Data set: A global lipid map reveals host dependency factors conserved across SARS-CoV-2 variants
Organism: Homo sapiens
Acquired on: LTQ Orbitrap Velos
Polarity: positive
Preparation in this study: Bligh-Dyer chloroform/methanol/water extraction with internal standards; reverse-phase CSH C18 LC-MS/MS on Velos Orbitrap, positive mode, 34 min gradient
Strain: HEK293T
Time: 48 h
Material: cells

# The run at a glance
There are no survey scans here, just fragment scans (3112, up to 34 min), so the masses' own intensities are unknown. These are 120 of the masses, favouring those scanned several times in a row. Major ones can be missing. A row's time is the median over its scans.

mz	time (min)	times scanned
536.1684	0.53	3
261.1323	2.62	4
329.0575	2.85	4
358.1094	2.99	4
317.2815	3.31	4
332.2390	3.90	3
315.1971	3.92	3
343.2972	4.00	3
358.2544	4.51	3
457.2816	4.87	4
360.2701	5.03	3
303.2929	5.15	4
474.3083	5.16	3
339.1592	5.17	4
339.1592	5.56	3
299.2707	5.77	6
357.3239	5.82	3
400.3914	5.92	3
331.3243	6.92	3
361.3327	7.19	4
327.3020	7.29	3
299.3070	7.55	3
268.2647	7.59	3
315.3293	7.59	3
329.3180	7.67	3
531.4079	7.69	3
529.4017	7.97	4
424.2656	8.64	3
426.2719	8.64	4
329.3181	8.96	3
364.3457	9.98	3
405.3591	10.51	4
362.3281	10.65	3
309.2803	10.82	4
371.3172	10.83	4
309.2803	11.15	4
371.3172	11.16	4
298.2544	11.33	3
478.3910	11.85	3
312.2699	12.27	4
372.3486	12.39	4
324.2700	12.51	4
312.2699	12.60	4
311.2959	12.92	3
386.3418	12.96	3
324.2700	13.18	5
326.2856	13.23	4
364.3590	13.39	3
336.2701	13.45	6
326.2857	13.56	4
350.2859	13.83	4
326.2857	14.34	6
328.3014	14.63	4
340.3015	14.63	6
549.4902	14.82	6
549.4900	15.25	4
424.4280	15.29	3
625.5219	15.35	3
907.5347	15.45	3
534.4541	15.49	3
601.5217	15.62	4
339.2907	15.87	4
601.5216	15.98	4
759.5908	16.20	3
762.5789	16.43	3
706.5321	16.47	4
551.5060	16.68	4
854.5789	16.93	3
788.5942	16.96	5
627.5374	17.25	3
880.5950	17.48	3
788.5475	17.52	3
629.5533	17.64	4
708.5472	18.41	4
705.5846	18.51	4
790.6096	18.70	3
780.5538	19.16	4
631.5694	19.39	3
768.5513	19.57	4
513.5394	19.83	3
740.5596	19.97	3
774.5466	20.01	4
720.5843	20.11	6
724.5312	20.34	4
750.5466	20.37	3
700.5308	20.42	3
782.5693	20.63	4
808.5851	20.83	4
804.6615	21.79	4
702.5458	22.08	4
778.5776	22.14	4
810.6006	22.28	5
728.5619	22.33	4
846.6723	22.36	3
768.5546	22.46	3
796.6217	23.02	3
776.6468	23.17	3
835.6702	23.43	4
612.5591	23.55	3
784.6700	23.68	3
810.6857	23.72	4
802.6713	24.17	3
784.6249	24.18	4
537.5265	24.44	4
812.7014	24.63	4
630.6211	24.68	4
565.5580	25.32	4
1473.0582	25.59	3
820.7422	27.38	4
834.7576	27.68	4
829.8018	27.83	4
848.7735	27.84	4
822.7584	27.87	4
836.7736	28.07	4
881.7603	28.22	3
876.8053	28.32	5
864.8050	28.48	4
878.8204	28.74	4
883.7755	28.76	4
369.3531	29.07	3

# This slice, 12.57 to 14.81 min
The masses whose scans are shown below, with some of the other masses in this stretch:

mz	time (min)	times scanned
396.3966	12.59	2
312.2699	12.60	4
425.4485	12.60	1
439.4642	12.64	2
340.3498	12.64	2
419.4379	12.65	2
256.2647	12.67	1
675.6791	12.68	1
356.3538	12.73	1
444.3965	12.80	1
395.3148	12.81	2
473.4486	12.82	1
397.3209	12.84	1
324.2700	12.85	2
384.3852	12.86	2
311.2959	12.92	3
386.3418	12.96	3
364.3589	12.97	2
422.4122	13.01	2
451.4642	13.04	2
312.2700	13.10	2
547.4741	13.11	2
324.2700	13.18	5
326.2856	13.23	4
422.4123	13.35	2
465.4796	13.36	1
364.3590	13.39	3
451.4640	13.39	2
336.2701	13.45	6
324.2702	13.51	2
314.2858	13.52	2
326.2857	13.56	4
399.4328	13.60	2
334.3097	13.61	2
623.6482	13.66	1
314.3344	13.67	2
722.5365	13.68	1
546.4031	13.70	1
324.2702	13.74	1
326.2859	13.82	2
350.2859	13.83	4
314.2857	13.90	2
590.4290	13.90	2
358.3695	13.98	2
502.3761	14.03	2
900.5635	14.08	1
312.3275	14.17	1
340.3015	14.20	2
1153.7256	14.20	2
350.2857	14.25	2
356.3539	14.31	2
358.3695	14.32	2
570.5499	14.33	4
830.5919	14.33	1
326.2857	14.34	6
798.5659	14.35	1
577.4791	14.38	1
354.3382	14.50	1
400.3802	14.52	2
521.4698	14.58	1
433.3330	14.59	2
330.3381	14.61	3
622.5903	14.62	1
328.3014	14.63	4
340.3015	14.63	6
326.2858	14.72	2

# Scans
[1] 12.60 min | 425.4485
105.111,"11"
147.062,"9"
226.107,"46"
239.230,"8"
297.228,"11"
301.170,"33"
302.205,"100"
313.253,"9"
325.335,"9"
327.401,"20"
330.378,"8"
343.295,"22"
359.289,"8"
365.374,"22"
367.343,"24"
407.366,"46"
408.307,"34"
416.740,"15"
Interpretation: Tentative composition C27H57N2O+. A better scan would help confirm this. Much of the strong signal is not assigned to this ion.

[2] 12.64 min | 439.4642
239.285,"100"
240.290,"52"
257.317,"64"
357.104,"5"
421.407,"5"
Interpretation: Ion formula C28H59N2O+; adduct and structure open. A better scan would help confirm this. Much of the strong signal is not assigned to this ion.

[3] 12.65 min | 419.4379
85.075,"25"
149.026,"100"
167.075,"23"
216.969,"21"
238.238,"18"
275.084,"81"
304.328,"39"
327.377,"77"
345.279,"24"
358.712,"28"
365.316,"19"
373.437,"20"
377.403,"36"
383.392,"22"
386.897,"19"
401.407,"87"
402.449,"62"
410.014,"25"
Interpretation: Tentative composition C28H55N2+.

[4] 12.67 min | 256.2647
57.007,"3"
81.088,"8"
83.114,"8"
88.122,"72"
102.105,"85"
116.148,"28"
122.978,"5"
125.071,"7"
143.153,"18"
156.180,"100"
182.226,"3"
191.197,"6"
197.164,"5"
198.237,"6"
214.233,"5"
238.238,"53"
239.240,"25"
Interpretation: Tentative composition C16H34NO+. A better scan would help confirm this. Much of the strong signal is not assigned to this ion.

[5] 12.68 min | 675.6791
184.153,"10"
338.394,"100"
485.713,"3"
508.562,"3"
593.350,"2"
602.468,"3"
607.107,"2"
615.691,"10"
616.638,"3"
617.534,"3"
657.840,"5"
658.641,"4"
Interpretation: Tentative composition C44H87N2O2+. Another ion of the same compound would help confirm this.

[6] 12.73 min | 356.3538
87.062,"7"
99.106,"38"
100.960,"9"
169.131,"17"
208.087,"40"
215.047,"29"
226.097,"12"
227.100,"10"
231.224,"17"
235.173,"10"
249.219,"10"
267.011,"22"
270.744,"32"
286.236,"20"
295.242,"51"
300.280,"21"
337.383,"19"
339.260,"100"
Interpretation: Tentative composition C22H46NO2+.

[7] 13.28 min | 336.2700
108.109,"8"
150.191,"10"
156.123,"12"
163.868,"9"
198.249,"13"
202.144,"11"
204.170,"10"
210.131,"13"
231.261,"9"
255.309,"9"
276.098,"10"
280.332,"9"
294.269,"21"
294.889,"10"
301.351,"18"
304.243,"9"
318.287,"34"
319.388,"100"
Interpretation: Tentative composition C24H34N+. A better scan would help confirm this. Much of the strong signal is not assigned to this ion.

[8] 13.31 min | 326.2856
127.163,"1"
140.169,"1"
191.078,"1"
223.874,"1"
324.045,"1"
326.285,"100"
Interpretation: Tentative composition C23H36N+. A better scan would help confirm this.

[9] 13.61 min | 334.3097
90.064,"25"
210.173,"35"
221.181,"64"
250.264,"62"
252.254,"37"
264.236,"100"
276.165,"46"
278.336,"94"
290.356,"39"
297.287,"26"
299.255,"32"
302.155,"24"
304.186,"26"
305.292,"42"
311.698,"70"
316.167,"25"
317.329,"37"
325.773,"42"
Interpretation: Tentative composition C20H41NNaO+. Another ion of the same compound would help confirm this. Much of the strong signal is not assigned to this ion.

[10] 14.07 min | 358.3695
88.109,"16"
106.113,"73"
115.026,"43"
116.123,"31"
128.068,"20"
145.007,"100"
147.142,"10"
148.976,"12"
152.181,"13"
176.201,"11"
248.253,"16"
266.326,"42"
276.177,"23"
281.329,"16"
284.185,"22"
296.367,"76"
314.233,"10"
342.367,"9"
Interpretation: Tentative composition C22H48NO2+. Much of the strong signal is not assigned to this ion.

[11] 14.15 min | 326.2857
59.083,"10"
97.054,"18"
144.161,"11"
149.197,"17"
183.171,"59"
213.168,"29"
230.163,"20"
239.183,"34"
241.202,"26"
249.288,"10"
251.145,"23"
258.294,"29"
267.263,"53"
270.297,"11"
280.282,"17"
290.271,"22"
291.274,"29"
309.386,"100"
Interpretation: Tentative composition C23H36N+. A better scan would help confirm this. Much of the strong signal is not assigned to this ion.

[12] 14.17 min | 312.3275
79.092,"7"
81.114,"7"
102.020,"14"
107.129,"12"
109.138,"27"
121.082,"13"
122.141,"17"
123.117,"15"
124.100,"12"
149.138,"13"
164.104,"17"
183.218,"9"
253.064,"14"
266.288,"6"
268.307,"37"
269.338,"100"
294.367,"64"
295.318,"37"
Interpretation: Tentative composition C20H42NO+. A better scan would help confirm this. Much of the strong signal is not assigned to this ion.

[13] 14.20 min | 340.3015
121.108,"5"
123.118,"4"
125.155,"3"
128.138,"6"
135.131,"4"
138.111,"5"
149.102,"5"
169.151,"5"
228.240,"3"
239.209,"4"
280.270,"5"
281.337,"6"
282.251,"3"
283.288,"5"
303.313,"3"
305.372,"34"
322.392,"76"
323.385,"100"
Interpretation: Tentative composition C24H38N+. A better scan would help confirm this. Much of the strong signal is not assigned to this ion.

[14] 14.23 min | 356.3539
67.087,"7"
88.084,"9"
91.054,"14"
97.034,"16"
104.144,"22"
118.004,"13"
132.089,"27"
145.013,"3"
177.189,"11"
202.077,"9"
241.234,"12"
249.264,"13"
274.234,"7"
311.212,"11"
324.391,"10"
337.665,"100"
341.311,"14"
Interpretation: Tentative composition C22H46NO2+. Much of the strong signal is not assigned to this ion.

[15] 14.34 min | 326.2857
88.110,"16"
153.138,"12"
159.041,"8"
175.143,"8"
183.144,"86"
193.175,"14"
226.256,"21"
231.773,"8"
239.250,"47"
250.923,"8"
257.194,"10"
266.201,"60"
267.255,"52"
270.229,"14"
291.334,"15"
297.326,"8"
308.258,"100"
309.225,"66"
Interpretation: Tentative composition C23H36N+. A better scan would help confirm this. Much of the strong signal is not assigned to this ion.

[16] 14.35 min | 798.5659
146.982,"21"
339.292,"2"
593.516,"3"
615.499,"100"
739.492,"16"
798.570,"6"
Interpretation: C42H82NNaO9P+; most likely C42H82NO9P as [M+Na]+. No structure assigned.
Peaks: 798.570 = C42H82NNaO9P+ precursor; 739.492 = C39H73NaO9P+ loss of C3H9N; 615.499 = C37H68NaO5+ loss of C5H14NO4P; 146.982 = C2H5NaO4P+

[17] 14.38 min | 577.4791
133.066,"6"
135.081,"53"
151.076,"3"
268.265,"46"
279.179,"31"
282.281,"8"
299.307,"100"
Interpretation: Candidate ion formulas, none certain: C35H65N2O2S+ 0.82; C31H65N2O7+ 0.12. Top candidate: [M+H]+ of C35H64N2O2S. If C35H65N2O2S+: assigned ions: 299.307 C18H39N2O+, 282.281 C18H36NO+, 279.179 C17H27OS+, 268.265 C17H34NO+, 135.081 C9H11O+, 133.066 C9H9O+.

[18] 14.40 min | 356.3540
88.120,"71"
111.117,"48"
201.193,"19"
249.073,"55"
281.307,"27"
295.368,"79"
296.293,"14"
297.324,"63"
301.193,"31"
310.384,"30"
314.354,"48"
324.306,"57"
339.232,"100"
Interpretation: Ion formula C22H46NO2+; adduct and structure open. Much of the strong signal is not assigned to this ion.

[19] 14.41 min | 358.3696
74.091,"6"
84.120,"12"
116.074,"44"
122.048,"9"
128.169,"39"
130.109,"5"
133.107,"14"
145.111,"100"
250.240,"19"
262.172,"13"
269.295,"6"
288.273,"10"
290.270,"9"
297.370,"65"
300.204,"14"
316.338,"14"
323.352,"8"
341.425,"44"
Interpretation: Ion formula C22H48NO2+; adduct and structure open.

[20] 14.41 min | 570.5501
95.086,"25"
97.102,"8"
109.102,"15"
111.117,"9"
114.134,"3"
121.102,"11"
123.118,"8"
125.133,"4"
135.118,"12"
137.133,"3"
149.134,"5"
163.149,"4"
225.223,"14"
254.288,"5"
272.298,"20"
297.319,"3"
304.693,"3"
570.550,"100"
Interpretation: Fragments with one fitting formula: 163.149 C12H19+, 137.133 C10H17+, 135.118 C10H15+, 125.133 C9H17+, 121.102 C9H13+, 111.117 C8H15+, 109.102 C8H13+, 97.102 C7H13+, 95.086 C7H11+.

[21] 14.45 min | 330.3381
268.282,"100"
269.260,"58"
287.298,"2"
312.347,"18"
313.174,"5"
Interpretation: Ion formula C20H44NO2+; adduct and structure open. A better scan would help confirm this. Much of the strong signal is not assigned to this ion.

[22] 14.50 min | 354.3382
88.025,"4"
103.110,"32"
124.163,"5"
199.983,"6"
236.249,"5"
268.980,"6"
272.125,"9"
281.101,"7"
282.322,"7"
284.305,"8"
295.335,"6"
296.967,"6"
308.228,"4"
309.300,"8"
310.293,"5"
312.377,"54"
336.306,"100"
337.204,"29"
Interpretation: Tentative composition C22H44NO2+.

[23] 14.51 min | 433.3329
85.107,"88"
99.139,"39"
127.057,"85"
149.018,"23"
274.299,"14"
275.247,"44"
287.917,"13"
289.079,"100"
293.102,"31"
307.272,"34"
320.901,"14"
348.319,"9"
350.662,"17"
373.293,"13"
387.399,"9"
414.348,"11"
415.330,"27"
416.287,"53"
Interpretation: Tentative composition C27H45O4+. Much of the strong signal is not assigned to this ion.

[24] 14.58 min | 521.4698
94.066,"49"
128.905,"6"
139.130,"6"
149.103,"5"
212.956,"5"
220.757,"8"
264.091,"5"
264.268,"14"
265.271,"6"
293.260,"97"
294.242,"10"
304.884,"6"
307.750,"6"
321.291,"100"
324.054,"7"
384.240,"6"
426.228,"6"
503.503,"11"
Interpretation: Fragments with one fitting formula: 94.066 C6H8N+. Candidate ion formulas, none certain: C32H61N2O3+ 0.31.

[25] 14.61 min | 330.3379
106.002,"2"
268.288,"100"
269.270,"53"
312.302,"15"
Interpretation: Tentative composition C20H44NO2+. A better scan would help confirm this. Much of the strong signal is not assigned to this ion.

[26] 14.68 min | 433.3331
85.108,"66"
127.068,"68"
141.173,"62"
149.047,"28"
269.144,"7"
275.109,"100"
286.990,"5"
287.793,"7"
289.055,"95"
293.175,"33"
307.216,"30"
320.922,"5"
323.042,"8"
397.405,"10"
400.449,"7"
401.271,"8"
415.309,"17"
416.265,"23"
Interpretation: Tentative composition C27H45O4+. A better scan would help confirm this. Much of the strong signal is not assigned to this ion.

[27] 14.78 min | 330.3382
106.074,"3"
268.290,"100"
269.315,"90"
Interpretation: Tentative composition C20H44NO2+. A better scan would help confirm this. Much of the strong signal is not assigned to this ion.

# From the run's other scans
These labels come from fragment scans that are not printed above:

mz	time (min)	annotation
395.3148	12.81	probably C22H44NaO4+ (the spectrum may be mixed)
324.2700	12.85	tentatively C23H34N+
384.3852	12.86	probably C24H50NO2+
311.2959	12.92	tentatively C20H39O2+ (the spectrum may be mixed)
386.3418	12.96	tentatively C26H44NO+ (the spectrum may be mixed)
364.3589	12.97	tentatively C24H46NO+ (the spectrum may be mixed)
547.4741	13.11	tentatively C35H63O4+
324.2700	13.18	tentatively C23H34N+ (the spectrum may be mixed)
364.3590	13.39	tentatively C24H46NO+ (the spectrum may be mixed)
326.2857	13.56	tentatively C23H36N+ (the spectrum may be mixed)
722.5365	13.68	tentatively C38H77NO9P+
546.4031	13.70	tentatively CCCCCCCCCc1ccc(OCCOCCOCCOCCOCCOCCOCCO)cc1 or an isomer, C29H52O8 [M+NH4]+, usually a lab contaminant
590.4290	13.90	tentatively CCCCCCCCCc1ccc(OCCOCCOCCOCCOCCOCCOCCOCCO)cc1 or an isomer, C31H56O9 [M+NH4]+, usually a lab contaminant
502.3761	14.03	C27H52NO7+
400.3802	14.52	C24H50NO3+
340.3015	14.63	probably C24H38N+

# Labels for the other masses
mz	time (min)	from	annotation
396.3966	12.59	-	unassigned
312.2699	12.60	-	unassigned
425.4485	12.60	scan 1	tentatively C27H57N2O+ (the spectrum may be mixed)
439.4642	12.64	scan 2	probably C28H59N2O+ (the spectrum may be mixed)
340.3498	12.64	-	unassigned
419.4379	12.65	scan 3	tentatively C28H55N2+
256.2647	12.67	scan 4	tentatively C16H34NO+ (the spectrum may be mixed)
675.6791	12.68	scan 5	tentatively C44H87N2O2+
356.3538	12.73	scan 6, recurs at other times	tentatively C22H46NO2+ (perhaps background, or a peak's tail)
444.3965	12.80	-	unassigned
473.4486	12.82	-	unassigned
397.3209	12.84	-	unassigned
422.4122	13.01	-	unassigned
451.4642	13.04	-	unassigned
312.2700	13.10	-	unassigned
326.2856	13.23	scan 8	tentatively C23H36N+
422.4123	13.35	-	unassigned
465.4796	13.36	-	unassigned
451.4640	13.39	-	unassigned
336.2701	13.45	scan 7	tentatively C24H34N+ (the spectrum may be mixed)
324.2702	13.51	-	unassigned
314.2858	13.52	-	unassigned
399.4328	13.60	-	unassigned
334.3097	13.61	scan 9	tentatively C20H41NNaO+ (the spectrum may be mixed)
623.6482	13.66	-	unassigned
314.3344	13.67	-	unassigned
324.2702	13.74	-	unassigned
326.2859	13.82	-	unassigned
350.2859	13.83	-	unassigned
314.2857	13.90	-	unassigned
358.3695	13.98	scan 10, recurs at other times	tentatively C22H48NO2+ (the spectrum may be mixed) (perhaps background, or a peak's tail)
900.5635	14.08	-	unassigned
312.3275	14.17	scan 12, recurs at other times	tentatively C20H42NO+ (the spectrum may be mixed) (perhaps background, or a peak's tail)
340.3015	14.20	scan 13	tentatively C24H38N+ (the spectrum may be mixed)
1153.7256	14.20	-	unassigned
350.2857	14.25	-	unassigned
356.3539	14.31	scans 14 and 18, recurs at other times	tentatively C22H46NO2+ (the spectrum may be mixed) (perhaps background, or a peak's tail)
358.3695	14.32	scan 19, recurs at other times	probably C22H48NO2+ (perhaps background, or a peak's tail)
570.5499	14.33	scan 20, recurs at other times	unassigned (perhaps background, or a peak's tail)
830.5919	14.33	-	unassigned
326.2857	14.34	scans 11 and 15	tentatively C23H36N+ (the spectrum may be mixed)
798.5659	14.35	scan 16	probably C42H82NO9P [M+Na]+
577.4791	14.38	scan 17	unassigned
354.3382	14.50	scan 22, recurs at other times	tentatively C22H44NO2+ (perhaps background, or a peak's tail)
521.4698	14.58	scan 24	unassigned
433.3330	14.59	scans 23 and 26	tentatively C27H45O4+ (the spectrum may be mixed)
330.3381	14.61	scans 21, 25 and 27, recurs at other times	probably C20H44NO2+ (the spectrum may be mixed) (perhaps background, or a peak's tail)
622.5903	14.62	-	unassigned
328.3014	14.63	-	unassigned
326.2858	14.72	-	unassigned